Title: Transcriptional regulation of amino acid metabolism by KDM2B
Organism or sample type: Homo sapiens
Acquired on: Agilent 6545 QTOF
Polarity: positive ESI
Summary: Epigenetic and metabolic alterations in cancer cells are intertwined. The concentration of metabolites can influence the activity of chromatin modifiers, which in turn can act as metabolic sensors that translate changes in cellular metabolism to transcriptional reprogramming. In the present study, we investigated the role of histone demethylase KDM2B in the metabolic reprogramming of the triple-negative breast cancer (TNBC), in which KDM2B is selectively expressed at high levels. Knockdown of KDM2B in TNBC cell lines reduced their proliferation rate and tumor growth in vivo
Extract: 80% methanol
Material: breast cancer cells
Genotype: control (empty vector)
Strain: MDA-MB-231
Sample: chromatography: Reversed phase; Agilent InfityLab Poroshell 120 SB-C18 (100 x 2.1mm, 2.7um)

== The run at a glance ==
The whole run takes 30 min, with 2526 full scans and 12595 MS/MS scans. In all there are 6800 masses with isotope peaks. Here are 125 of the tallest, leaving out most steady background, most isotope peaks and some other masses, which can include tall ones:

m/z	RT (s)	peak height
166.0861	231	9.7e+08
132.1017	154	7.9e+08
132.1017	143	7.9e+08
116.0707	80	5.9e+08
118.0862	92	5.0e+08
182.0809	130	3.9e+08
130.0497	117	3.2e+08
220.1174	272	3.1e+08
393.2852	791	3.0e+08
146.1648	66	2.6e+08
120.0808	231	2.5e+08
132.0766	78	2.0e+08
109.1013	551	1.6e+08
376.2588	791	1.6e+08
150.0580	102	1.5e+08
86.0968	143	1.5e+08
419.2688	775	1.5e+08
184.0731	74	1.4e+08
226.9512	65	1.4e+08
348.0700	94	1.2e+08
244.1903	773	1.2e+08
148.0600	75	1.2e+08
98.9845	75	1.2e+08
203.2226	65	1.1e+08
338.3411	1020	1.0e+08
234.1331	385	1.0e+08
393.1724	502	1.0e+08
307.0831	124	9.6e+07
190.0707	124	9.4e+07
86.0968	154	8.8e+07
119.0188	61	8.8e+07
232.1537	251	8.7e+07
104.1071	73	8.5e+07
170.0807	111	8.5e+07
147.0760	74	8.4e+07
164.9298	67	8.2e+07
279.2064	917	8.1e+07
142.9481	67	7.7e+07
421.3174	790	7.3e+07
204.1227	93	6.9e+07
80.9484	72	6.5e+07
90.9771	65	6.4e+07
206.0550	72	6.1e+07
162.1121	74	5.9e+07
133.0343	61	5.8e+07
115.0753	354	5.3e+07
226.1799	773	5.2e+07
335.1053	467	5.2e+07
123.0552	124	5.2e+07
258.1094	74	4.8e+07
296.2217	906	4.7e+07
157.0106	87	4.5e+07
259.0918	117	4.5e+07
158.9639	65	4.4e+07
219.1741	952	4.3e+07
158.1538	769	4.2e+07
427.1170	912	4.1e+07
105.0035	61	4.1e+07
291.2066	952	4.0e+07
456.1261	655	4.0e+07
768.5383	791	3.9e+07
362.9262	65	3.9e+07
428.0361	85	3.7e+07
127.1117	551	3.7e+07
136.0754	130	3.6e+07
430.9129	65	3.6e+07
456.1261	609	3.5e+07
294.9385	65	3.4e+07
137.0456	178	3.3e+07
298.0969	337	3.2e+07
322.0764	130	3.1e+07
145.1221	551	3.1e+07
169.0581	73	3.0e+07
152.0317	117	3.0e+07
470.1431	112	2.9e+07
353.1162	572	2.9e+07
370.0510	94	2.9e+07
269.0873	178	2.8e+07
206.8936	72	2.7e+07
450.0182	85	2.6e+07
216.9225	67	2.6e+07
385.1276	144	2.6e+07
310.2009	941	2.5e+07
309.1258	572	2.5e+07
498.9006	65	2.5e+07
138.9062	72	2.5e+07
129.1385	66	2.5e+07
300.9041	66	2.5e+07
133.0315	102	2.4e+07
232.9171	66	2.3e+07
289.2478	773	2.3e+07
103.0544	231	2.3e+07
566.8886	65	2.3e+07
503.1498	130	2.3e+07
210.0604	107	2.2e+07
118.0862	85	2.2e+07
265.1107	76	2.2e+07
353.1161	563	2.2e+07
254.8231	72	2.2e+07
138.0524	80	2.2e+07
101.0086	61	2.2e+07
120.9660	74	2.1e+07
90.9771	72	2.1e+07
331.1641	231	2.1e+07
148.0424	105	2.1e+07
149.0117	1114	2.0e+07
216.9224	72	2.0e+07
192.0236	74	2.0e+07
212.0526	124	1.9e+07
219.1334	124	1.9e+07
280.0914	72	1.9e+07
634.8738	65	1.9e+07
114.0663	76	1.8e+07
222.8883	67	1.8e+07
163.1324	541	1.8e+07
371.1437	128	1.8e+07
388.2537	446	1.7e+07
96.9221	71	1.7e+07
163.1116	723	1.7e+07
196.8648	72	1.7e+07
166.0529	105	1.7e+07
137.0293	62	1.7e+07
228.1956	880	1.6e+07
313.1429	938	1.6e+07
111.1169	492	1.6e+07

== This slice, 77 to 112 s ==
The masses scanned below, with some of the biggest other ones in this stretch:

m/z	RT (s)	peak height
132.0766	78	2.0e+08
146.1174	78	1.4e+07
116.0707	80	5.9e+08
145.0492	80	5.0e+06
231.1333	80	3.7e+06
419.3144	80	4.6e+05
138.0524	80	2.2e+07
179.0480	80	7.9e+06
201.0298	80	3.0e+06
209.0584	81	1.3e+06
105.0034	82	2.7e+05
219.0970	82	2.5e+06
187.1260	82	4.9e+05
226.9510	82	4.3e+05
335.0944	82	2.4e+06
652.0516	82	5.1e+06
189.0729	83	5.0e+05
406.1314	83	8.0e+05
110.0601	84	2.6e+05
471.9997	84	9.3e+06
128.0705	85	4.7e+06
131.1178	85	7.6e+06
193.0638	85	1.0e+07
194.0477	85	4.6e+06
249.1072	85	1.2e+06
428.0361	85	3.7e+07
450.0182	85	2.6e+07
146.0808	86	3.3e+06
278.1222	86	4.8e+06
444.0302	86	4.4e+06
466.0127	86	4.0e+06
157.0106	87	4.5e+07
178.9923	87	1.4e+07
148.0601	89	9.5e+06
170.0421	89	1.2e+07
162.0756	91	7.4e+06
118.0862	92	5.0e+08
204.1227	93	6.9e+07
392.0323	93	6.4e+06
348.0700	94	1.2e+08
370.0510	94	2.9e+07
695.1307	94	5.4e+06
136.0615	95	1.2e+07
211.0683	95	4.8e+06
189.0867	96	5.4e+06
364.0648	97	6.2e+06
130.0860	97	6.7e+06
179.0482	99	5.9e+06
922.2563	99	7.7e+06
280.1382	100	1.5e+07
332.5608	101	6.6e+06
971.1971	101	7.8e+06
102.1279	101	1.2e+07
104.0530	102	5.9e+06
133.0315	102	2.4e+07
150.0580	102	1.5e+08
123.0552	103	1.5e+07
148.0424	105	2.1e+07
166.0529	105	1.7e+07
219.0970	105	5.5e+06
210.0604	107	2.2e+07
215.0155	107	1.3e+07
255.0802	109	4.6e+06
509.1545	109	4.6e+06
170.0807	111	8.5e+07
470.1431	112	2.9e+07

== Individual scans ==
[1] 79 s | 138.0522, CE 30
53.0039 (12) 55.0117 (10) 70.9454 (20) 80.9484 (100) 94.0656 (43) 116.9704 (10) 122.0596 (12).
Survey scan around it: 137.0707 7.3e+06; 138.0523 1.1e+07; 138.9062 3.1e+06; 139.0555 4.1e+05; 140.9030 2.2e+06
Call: Ion formula C5H9NNaO2+; adduct and structure open. Another ion of the same compound would help confirm this.

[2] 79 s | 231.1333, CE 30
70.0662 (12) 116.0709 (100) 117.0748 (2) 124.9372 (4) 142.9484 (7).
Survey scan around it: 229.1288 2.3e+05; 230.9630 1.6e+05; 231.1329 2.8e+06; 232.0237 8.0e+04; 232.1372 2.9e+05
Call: Appears at about the same time as scan 1, and together they fit one molecule, C5H9NO2, as [M+Na]+ there and [2M+H]+ here. [2M+H]+ of C5H9NO2, probably Proline, O=C(O)C1CCCN1. Confidence 0.86. Likely class: Carboxylic acids and derivatives. Another ion of the same compound would help confirm this.
Fragment ions: m/z 70.0662 C4H8N+ pyrrolinium (proline/pyrrolidine immonium) | m/z 116.0709 C5H10NO2+

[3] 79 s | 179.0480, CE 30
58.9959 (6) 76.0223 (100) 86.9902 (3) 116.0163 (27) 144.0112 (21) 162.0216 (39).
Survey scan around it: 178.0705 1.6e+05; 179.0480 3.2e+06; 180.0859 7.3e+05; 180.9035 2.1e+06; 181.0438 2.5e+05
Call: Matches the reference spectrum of Cys-gly. Formula C5H10N2O3S, ion [M+H]+, structure NC(CS)C(O)=NCC(=O)O.
Fragment ions: m/z 58.9959 C2H3S+ | m/z 76.0223 C2H6NS+ | m/z 86.9902 C3H3OS+ (C2H8N2O2 lost) | m/z 116.0163 C4H6NOS+ (CH5NO2 lost) | m/z 144.0112 C5H6NO2S+ (H2O + NH3 lost) | m/z 162.0216 C5H8NO3S+ (NH3 lost)

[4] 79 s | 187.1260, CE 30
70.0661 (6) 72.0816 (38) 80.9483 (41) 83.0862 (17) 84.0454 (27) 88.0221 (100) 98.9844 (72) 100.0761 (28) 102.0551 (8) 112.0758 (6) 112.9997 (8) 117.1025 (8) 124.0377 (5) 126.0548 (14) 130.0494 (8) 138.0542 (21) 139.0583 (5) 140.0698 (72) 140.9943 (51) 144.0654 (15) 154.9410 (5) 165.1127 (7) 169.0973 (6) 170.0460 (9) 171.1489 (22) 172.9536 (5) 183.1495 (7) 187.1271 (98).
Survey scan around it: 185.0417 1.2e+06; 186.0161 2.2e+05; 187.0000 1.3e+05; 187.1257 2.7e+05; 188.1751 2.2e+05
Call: Small ions: 83.0862 C6H11+.

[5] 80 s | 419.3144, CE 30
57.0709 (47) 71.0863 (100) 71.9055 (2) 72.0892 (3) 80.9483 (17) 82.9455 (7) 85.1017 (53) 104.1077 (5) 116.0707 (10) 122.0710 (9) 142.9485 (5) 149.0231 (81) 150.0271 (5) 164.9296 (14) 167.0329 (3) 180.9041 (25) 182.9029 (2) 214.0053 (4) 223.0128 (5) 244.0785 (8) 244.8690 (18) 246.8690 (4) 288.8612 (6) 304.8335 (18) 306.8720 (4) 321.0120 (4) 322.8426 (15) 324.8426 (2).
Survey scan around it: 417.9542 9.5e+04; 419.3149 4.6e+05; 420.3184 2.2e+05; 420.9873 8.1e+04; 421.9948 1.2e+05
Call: C26H43O4+; most likely C26H42O4 as [M+H]+. No structure assigned. Confidence 0.84. Likely class: Benzene and substituted derivatives. A better scan would help confirm this.
Possible structures for C26H42O4 [M+H]+ (probability): 21% Maxacalcitol, C=C1C(=CC=C2CCCC3(C)C2CCC3C(C)OCCC(C)(C)O)CC(O)CC1O | 8% Diisononyl phthalate, CC(C)CCCCCCOC(=O)c1ccccc1C(=O)OCCCCCCC(C)C | 5% bis(4,5-dimethylheptyl) benzene-1,2-dicarboxylate, CCC(C)C(C)CCCOC(=O)c1ccccc1C(=O)OCCCC(C)C(C)CC | 4% Octyl decyl phthalate, CCCCCCCCCCOC(=O)c1ccccc1C(=O)OCCCCCCCC | 3% Bis(3,5,5-trimethylhexyl) phthalate, CC(CCOC(=O)c1ccccc1C(=O)OCCC(C)CC(C)(C)C)CC(C)(C)C | 59% something else
Fragment ions: m/z 57.0709 C4H9+ | m/z 71.0863 C5H11+ | m/z 85.1017 C6H13+ | m/z 149.0231 C8H5O3+

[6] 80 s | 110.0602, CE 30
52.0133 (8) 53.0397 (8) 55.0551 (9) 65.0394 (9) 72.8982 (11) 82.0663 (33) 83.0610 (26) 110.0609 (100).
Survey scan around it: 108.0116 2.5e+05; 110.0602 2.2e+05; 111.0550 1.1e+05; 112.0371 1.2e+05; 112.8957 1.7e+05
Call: C6H8NO+; most likely C6H7NO as [M+H]+. No structure assigned. A better scan would help confirm this. Confidence 0.76.
Possible structures for C6H7NO [M+H]+ (probability): 11% 3-Hydroxy-2-methylpyridine, Cc1ncccc1O | 6% 5-ethenyl-1,3-dihydropyrrol-2-one, C=CC1=CCC(=O)N1 | 83% something else
Fragment ions: m/z 53.0397 C4H5+ (C2H3NO lost) | m/z 55.0551 C4H7+ (C2HNO lost) | m/z 65.0394 C5H5+ (CH3NO lost) | m/z 82.0663 C5H8N+ (CO lost) | m/z 110.0609 C6H8NO+ precursor

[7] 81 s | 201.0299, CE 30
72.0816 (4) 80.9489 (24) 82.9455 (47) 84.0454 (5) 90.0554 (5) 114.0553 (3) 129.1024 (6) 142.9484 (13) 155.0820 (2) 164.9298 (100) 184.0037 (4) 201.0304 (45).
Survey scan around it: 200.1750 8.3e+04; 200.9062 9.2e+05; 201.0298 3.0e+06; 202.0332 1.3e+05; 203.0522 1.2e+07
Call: Appears at about the same time as scan 3, and together they fit one molecule, C5H10N2O3S, as [M+H]+ there and [M+Na]+ here. So this ion is probably C5H10N2NaO3S+.

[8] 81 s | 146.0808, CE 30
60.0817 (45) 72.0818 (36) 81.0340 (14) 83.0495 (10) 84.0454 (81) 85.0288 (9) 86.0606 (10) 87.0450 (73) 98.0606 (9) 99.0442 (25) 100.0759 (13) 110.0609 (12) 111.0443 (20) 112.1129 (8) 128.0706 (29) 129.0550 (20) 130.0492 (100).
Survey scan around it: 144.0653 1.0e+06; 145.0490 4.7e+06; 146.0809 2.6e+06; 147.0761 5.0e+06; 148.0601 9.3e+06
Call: Ion formula C6H12NO3+; adduct and structure open. Confidence 0.98.
Fragment ions: m/z 60.0817 C3H10N+ (C3H2O3 lost) | m/z 72.0818 C4H10N+ (C2H2O3 lost) | m/z 81.0340 C5H5O+ | m/z 83.0495 C5H7O+ (CH5NO2 lost) | m/z 84.0454 C4H6NO+ (C2H6O2 lost) | m/z 85.0288 C4H5O2+ (C2H7NO lost) | m/z 86.0606 C4H8NO+ (C2H4O2 lost) | m/z 87.0450 C4H7O2+ (C2H5NO lost) | m/z 98.0606 C5H8NO+ (CH4O2 lost) | m/z 99.0442 C5H7O2+ (CH5NO lost) | m/z 100.0759 C5H10NO+ (CH2O2 lost) | m/z 110.0609 C6H8NO+ (2 H2O lost) | m/z 111.0443 C6H7O2+ (H2O + NH3 lost) | m/z 128.0706 C6H10NO2+ (H2O lost) | m/z 129.0550 C6H9O3+ (NH3 lost)

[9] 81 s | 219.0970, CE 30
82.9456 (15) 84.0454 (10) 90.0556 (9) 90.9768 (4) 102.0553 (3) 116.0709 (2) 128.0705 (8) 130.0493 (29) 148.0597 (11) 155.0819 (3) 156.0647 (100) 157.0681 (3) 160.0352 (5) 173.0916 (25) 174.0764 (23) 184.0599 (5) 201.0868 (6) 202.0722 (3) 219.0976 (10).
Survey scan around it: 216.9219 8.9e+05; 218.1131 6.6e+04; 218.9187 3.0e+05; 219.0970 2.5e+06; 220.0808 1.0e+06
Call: Ion formula C8H15N2O5+; adduct and structure open. A better scan would help confirm this.

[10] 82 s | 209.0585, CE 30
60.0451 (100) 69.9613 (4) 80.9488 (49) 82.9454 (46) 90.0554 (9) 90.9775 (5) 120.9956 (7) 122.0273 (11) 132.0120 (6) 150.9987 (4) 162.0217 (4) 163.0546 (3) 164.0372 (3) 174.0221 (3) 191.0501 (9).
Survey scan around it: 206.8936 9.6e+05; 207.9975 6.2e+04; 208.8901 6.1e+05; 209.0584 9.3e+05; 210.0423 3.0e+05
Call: [M+H]+ of C6H12N2O4S; a weak lead is Ser-Cys, NC(CO)C(=O)NC(CS)C(=O)O or something close to it. Confidence 0.64.
Fragment ions: m/z 60.0451 C2H6NO+ | m/z 90.0554 C3H8NO2+ | m/z 120.9956 C3H5O3S+ (C3H8N2O lost) | m/z 122.0273 C3H8NO2S+ (C3H5NO2 lost) | m/z 132.0120 C4H6NO2S+ (C2H7NO2 lost) | m/z 162.0217 C5H8NO3S+ (CH5NO lost) | m/z 191.0501 C6H11N2O3S+ (H2O lost)

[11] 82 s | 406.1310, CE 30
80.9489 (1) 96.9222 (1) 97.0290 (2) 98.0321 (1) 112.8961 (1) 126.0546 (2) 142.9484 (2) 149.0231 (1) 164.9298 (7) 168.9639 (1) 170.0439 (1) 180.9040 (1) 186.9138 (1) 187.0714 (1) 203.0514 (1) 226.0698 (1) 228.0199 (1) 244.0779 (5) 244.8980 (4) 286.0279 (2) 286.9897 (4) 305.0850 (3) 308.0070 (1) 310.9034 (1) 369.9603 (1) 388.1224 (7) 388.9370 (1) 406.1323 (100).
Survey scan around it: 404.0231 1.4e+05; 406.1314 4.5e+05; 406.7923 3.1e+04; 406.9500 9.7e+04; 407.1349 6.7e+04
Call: Likely Gal.beta.1-4GlcNAc, CC(=O)NC1C(O)OC(CO)C(OC2OC(CO)C(O)C(O)C2O)C1O or a close isomer (C14H25NO11, [M+Na]+).

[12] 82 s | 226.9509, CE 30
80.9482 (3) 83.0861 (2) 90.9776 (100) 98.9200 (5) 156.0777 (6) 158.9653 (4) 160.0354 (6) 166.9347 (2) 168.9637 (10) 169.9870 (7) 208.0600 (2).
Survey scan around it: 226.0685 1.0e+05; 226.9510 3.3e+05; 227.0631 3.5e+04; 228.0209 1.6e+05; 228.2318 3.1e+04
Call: Reads as salt cluster ion. Confidence 0.80.

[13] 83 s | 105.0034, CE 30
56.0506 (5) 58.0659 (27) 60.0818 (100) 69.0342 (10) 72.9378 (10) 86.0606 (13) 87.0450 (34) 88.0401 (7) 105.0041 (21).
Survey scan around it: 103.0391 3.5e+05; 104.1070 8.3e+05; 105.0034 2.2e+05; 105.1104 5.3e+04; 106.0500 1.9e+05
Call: Unassigned.

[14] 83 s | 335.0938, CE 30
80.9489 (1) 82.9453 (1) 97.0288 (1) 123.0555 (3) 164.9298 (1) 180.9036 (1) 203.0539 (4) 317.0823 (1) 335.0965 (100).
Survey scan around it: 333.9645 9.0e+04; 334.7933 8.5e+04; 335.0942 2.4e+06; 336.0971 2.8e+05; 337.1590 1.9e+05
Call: Ion formula C11H20NaO10+; adduct and structure open. A better scan would help confirm this.

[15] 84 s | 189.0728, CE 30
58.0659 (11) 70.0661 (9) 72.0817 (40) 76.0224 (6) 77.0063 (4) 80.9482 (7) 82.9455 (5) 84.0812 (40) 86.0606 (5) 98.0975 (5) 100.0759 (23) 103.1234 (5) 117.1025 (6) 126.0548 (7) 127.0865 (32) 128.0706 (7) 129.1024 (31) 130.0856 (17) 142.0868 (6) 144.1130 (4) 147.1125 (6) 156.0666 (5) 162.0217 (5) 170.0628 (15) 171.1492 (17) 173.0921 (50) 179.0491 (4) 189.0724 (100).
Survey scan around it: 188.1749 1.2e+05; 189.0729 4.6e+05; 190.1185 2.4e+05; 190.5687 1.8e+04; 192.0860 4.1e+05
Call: Unknown.

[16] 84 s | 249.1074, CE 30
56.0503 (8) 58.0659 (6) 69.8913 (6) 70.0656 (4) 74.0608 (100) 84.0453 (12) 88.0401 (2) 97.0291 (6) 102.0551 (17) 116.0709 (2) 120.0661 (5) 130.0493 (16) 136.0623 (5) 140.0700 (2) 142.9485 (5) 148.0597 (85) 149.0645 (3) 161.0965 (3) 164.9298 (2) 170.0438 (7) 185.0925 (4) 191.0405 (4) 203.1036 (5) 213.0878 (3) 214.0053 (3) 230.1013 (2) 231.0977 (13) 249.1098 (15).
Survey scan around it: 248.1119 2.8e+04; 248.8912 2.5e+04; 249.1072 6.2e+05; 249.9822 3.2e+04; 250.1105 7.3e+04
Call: [M+H]+ of C9H16N2O6; a weak lead is Thr-Glu, CC(O)C(N)C(=O)NC(CCC(=O)O)C(=O)O or something close to it. Confidence 0.70. Likely class: Carboxylic acids and derivatives.
Fragment ions: m/z 56.0503 C3H6N+ | m/z 58.0659 C3H8N+ | m/z 74.0608 C3H8NO+ | m/z 84.0453 C4H6NO+ | m/z 97.0291 C5H5O2+ | m/z 102.0551 C4H8NO2+ | m/z 120.0661 C4H10NO3+ | m/z 130.0493 C5H8NO3+ | m/z 185.0925 C8H13N2O3+ (CH2O2 + H2O lost) | m/z 203.1036 C8H15N2O4+ (CH2O2 lost) | m/z 231.0977 C9H15N2O5+ (H2O lost) | m/z 249.1098 C9H17N2O6+ precursor

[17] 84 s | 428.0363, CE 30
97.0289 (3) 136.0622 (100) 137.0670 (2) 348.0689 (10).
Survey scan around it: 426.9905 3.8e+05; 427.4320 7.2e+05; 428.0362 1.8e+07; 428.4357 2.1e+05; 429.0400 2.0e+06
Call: [M+H]+ of C10H15N5O10P2; best candidate, uncertain: Adenosine 5'-diphosphate, Nc1ncnc2c1ncn2C1OC(COP(=O)(O)OP(=O)(O)O)C(O)C1O. Confidence 0.69.
Possible structures for C10H15N5O10P2 [M+H]+ (probability): 69% Adenosine 5'-diphosphate, Nc1ncnc2c1ncn2C1OC(COP(=O)(O)OP(=O)(O)O)C(O)C1O | 5% Adenosine 3',5'-diphosphate, Nc1ncnc2c1ncn2C1OC(COP(=O)(O)O)C(OP(=O)(O)O)C1O | 26% something else
Fragment ions: m/z 136.0622 C5H6N5+

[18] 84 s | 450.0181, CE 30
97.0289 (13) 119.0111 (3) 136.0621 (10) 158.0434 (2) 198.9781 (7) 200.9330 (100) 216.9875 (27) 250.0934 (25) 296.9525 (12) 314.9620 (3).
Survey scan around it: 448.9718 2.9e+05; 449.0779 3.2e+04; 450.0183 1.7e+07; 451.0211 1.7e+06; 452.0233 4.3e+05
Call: Elutes with scan 17, and together they fit one molecule, C10H15N5O10P2, as [M+H]+ there and [M+Na]+ here. C10H15N5O10P2, seen as [M+Na]+. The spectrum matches Adenosine 5'-diphosphate, Nc1ncnc2c1ncn2C1OC(COP(=O)(O)OP(=O)(O)O)C(O)C1O (MSI level 2). Stereochemistry is not determined.
Fragment ions: m/z 97.0289 C5H5O2+ | m/z 136.0621 C5H6N5+ protonated adenine | m/z 216.9875 C5H7NaO6P+

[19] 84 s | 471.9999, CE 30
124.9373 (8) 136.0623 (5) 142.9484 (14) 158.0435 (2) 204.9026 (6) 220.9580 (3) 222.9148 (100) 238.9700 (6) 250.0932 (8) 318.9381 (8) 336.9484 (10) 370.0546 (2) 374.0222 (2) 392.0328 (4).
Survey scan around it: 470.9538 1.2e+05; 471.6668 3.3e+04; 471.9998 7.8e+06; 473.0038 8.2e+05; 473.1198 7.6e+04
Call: Comes out with scan 18, and together they fit one molecule, C10H15N5O10P2, as [M+Na]+ there and [M+2Na-H]+ here. Without that clue: Reads as inorganic or metal-containing ion. Confidence 0.80.

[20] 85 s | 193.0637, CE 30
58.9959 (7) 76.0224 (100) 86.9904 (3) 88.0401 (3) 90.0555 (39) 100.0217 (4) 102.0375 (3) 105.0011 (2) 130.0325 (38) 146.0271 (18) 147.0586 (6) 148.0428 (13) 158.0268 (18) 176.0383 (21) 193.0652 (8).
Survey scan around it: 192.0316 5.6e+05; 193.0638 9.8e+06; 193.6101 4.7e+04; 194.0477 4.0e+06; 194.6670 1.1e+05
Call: [M+H]+ of C6H12N2O3S; a weak lead is Cysteinyl-Alanine, CC(NC(=O)C(N)CS)C(=O)O or something close to it. Confidence 0.53.
Fragment ions: m/z 58.9959 C2H3S+ | m/z 76.0224 C2H6NS+ | m/z 90.0555 C3H8NO2+ | m/z 130.0325 C5H8NOS+ (CH5NO2 lost) | m/z 146.0271 C5H8NO2S+ (CH5NO lost) | m/z 147.0586 C5H11N2OS+ (CH2O2 lost) | m/z 148.0428 C5H10NO2S+ (CH3NO lost) | m/z 158.0268 C6H8NO2S+ (H2O + NH3 lost) | m/z 176.0383 C6H10NO3S+ (NH3 lost) | m/z 193.0652 C6H13N2O3S+ precursor

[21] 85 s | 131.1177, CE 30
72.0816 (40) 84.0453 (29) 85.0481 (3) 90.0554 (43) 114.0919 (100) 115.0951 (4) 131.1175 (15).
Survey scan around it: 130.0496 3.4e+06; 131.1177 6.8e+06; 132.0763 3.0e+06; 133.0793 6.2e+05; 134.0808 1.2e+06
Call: Tentative composition C6H15N2O+. The call may need more than this one scan. Confidence 0.84.
Possible structures for C6H14N2O [M+H]+ (probability): 44% N-acetylputrescine, CC(=O)NCCCCN | 56% something else
Fragment ions: m/z 72.0816 C4H10N+ (C2H5NO lost) | m/z 114.0919 C6H12NO+ (NH3 lost) | m/z 131.1175 C6H15N2O+ precursor

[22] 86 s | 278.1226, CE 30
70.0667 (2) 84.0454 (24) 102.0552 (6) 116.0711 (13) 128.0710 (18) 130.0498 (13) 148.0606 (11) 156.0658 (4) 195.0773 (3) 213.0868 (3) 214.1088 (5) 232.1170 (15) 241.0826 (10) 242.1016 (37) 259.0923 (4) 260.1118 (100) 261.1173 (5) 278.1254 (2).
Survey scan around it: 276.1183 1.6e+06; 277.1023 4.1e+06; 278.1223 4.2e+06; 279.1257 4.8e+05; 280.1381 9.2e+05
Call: Tentative composition C11H20NO7+. The call may need more than this one scan.

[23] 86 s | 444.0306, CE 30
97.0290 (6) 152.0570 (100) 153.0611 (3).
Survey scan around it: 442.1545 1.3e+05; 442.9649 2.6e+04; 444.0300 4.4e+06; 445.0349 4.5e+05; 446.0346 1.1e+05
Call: [M+H]+ of C10H15N5O11P2; a weak lead is Guanosine diphosphate, Nc1nc(=O)c2ncn(C3OC(COP(=O)(O)OP(=O)(O)O)C(O)C3O)c2[nH]1 or something close to it. Confidence 0.67.
Possible structures for C10H15N5O11P2 [M+H]+ (probability): 40% Guanosine diphosphate, Nc1nc(=O)c2ncn(C3OC(COP(=O)(O)OP(=O)(O)O)C(O)C3O)c2[nH]1 | 4% N=C1c2ncn(C3OC(COP(=O)(O)OP(=O)(O)O)C(O)C3O)c2NC2ON12 | 56% something else
Fragment ions: m/z 97.0290 C5H5O2+ | m/z 152.0570 C5H6N5O+

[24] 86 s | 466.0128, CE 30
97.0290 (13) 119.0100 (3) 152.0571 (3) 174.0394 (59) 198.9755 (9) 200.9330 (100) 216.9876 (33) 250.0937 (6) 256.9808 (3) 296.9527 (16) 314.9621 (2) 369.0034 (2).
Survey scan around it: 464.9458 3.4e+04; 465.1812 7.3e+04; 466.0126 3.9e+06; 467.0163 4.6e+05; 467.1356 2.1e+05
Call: Appears at about the same time as scan 23, and together they fit one molecule, C10H15N5O11P2, as [M+H]+ there and [M+Na]+ here. So this ion is probably C10H15N5NaO11P2+.
Fragment ions: m/z 97.0290 C5H5O2+ | m/z 198.9755 C2H4N2O7P+ | m/z 216.9876 C5H7NaO6P+ | m/z 250.0937 C10H12N5O3+

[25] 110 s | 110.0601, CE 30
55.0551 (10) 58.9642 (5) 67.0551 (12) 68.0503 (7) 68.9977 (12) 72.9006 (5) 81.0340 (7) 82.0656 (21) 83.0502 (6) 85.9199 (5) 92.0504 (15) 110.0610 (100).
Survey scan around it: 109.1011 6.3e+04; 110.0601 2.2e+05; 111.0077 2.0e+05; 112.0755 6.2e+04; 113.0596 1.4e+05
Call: This mass peaks at the same time as that of scan 8, whose fragments include this mass, so it may be a piece broken off in the ion source. Going by this scan only: Ion formula C6H8NO+; adduct and structure open. Confidence 0.95.
Fragment ions: m/z 55.0551 C4H7+ (C2HNO lost) | m/z 67.0551 C5H7+ (HNCO lost) | m/z 68.0503 C4H6N+ (C2H2O lost) | m/z 81.0340 C5H5O+ (CH3N lost) | m/z 82.0656 C5H8N+ (CO lost) | m/z 83.0502 C5H7O+ (HCN lost) | m/z 92.0504 C6H6N+ (H2O lost) | m/z 110.0610 C6H8NO+ precursor

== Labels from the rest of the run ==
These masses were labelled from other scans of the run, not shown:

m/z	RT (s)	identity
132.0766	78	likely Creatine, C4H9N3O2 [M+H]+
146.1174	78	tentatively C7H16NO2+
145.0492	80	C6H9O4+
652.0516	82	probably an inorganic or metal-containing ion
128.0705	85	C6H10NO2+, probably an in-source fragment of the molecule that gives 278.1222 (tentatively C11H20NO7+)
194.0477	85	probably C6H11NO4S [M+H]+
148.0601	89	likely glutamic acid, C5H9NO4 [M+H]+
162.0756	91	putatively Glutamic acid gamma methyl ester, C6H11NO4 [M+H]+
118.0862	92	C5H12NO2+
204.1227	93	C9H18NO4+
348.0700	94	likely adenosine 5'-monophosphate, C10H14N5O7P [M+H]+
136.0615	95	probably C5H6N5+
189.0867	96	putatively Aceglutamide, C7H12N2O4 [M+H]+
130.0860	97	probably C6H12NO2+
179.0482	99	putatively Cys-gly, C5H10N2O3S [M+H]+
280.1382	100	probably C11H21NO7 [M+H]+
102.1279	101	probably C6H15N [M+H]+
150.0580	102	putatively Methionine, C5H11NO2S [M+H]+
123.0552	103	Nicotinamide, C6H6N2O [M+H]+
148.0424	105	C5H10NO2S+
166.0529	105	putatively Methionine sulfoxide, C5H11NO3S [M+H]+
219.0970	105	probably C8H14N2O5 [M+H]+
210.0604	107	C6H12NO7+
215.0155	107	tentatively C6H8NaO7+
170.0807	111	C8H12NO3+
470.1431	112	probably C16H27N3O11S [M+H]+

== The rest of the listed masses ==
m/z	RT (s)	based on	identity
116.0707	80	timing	probably [M+H]+ of the molecule that gives 231.1333 (likely Proline)
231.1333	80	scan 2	likely Proline, C5H9NO2 [2M+H]+
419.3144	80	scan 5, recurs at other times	probably C26H42O4 [M+H]+ (perhaps background, or a peak's tail)
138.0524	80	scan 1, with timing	probably [M+Na]+ of the molecule that gives 231.1333 (likely Proline)
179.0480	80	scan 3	putatively Cys-gly, C5H10N2O3S [M+H]+
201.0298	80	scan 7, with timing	probably [M+Na]+ of the molecule that gives 179.0480 (putatively Cys-gly)
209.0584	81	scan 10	tentatively Ser-Cys or an isomer, C6H12N2O4S [M+H]+
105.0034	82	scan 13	unknown
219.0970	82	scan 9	probably C8H15N2O5+
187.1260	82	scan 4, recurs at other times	unknown (perhaps background, or a peak's tail)
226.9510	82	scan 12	probably a salt cluster ion
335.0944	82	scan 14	probably C11H20NaO10+
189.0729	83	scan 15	unknown
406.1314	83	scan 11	likely Gal.beta.1-4GlcNAc or an isomer, C14H25NO11 [M+Na]+
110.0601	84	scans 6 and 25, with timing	C6H8NO+, probably an in-source fragment of the molecule that gives 146.0808 (C6H12NO3+)
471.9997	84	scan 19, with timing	probably [M+2Na-H]+ of the molecule that gives 450.0182 (putatively Adenosine 5'-diphosphate)
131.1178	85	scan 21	tentatively C6H15N2O+
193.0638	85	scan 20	tentatively Cysteinyl-Alanine or an isomer, C6H12N2O3S [M+H]+
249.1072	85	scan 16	tentatively Thr-Glu or an isomer, C9H16N2O6 [M+H]+
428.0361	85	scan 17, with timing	probably [M+H]+ of the molecule that gives 450.0182 (putatively Adenosine 5'-diphosphate)
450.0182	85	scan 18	putatively Adenosine 5'-diphosphate, C10H15N5O10P2 [M+Na]+
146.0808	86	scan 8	C6H12NO3+
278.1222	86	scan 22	tentatively C11H20NO7+
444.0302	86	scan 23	tentatively Guanosine diphosphate or an isomer, C10H15N5O11P2 [M+H]+
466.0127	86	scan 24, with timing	probably [M+Na]+ of the molecule that gives 444.0302 (tentatively Guanosine diphosphate or an isomer)
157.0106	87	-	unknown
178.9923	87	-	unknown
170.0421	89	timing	probably [M+Na]+ of the molecule that gives 148.0601 (likely glutamic acid)
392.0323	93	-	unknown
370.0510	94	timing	probably [M+Na]+ of the molecule that gives 348.0700 (likely adenosine 5'-monophosphate)
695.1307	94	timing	probably [2M+H]+ of the molecule that gives 348.0700 (likely adenosine 5'-monophosphate)
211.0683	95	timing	probably [M+Na]+ of the molecule that gives 189.0867 (putatively Aceglutamide)
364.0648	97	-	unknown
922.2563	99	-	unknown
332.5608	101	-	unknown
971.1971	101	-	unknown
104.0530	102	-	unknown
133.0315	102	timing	probably [M+H-NH3]+ of the molecule that gives 150.0580 (putatively Methionine)
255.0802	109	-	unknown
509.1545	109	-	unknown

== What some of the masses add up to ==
- At 80 s, 3 masses probably come from one molecule, likely Proline (C5H9NO2): 231.1333 [2M+H]+, 116.0707 [M+H]+ and 138.0524 [M+Na]+.
- At 80 s, 2 masses probably come from one molecule, putatively Cys-gly (C5H10N2O3S): 179.0480 [M+H]+ and 201.0298 [M+Na]+.
- At 85 s, 3 masses probably come from one molecule, putatively Adenosine 5'-diphosphate (C10H15N5O10P2): 450.0182 [M+Na]+, 428.0361 [M+H]+ and 471.9997 [M+2Na-H]+.
- At 86 s, 2 masses probably come from one molecule, tentatively Guanosine diphosphate or an isomer (C10H15N5O11P2): 444.0302 [M+H]+ and 466.0127 [M+Na]+.
- At 89 s, 2 masses probably come from one molecule, likely glutamic acid (C5H9NO4): 148.0601 [M+H]+ and 170.0421 [M+Na]+.
- At 94 s, 3 masses probably come from one molecule, likely adenosine 5'-monophosphate (C10H14N5O7P): 348.0700 [M+H]+, 370.0510 [M+Na]+ and 695.1307 [2M+H]+.
- At 96 s, 2 masses probably come from one molecule, putatively Aceglutamide (C7H12N2O4): 189.0867 [M+H]+ and 211.0683 [M+Na]+.
- At 102 s, 2 masses probably come from one molecule, putatively Methionine (C5H11NO2S): 150.0580 [M+H]+ and 133.0315 [M+H-NH3]+.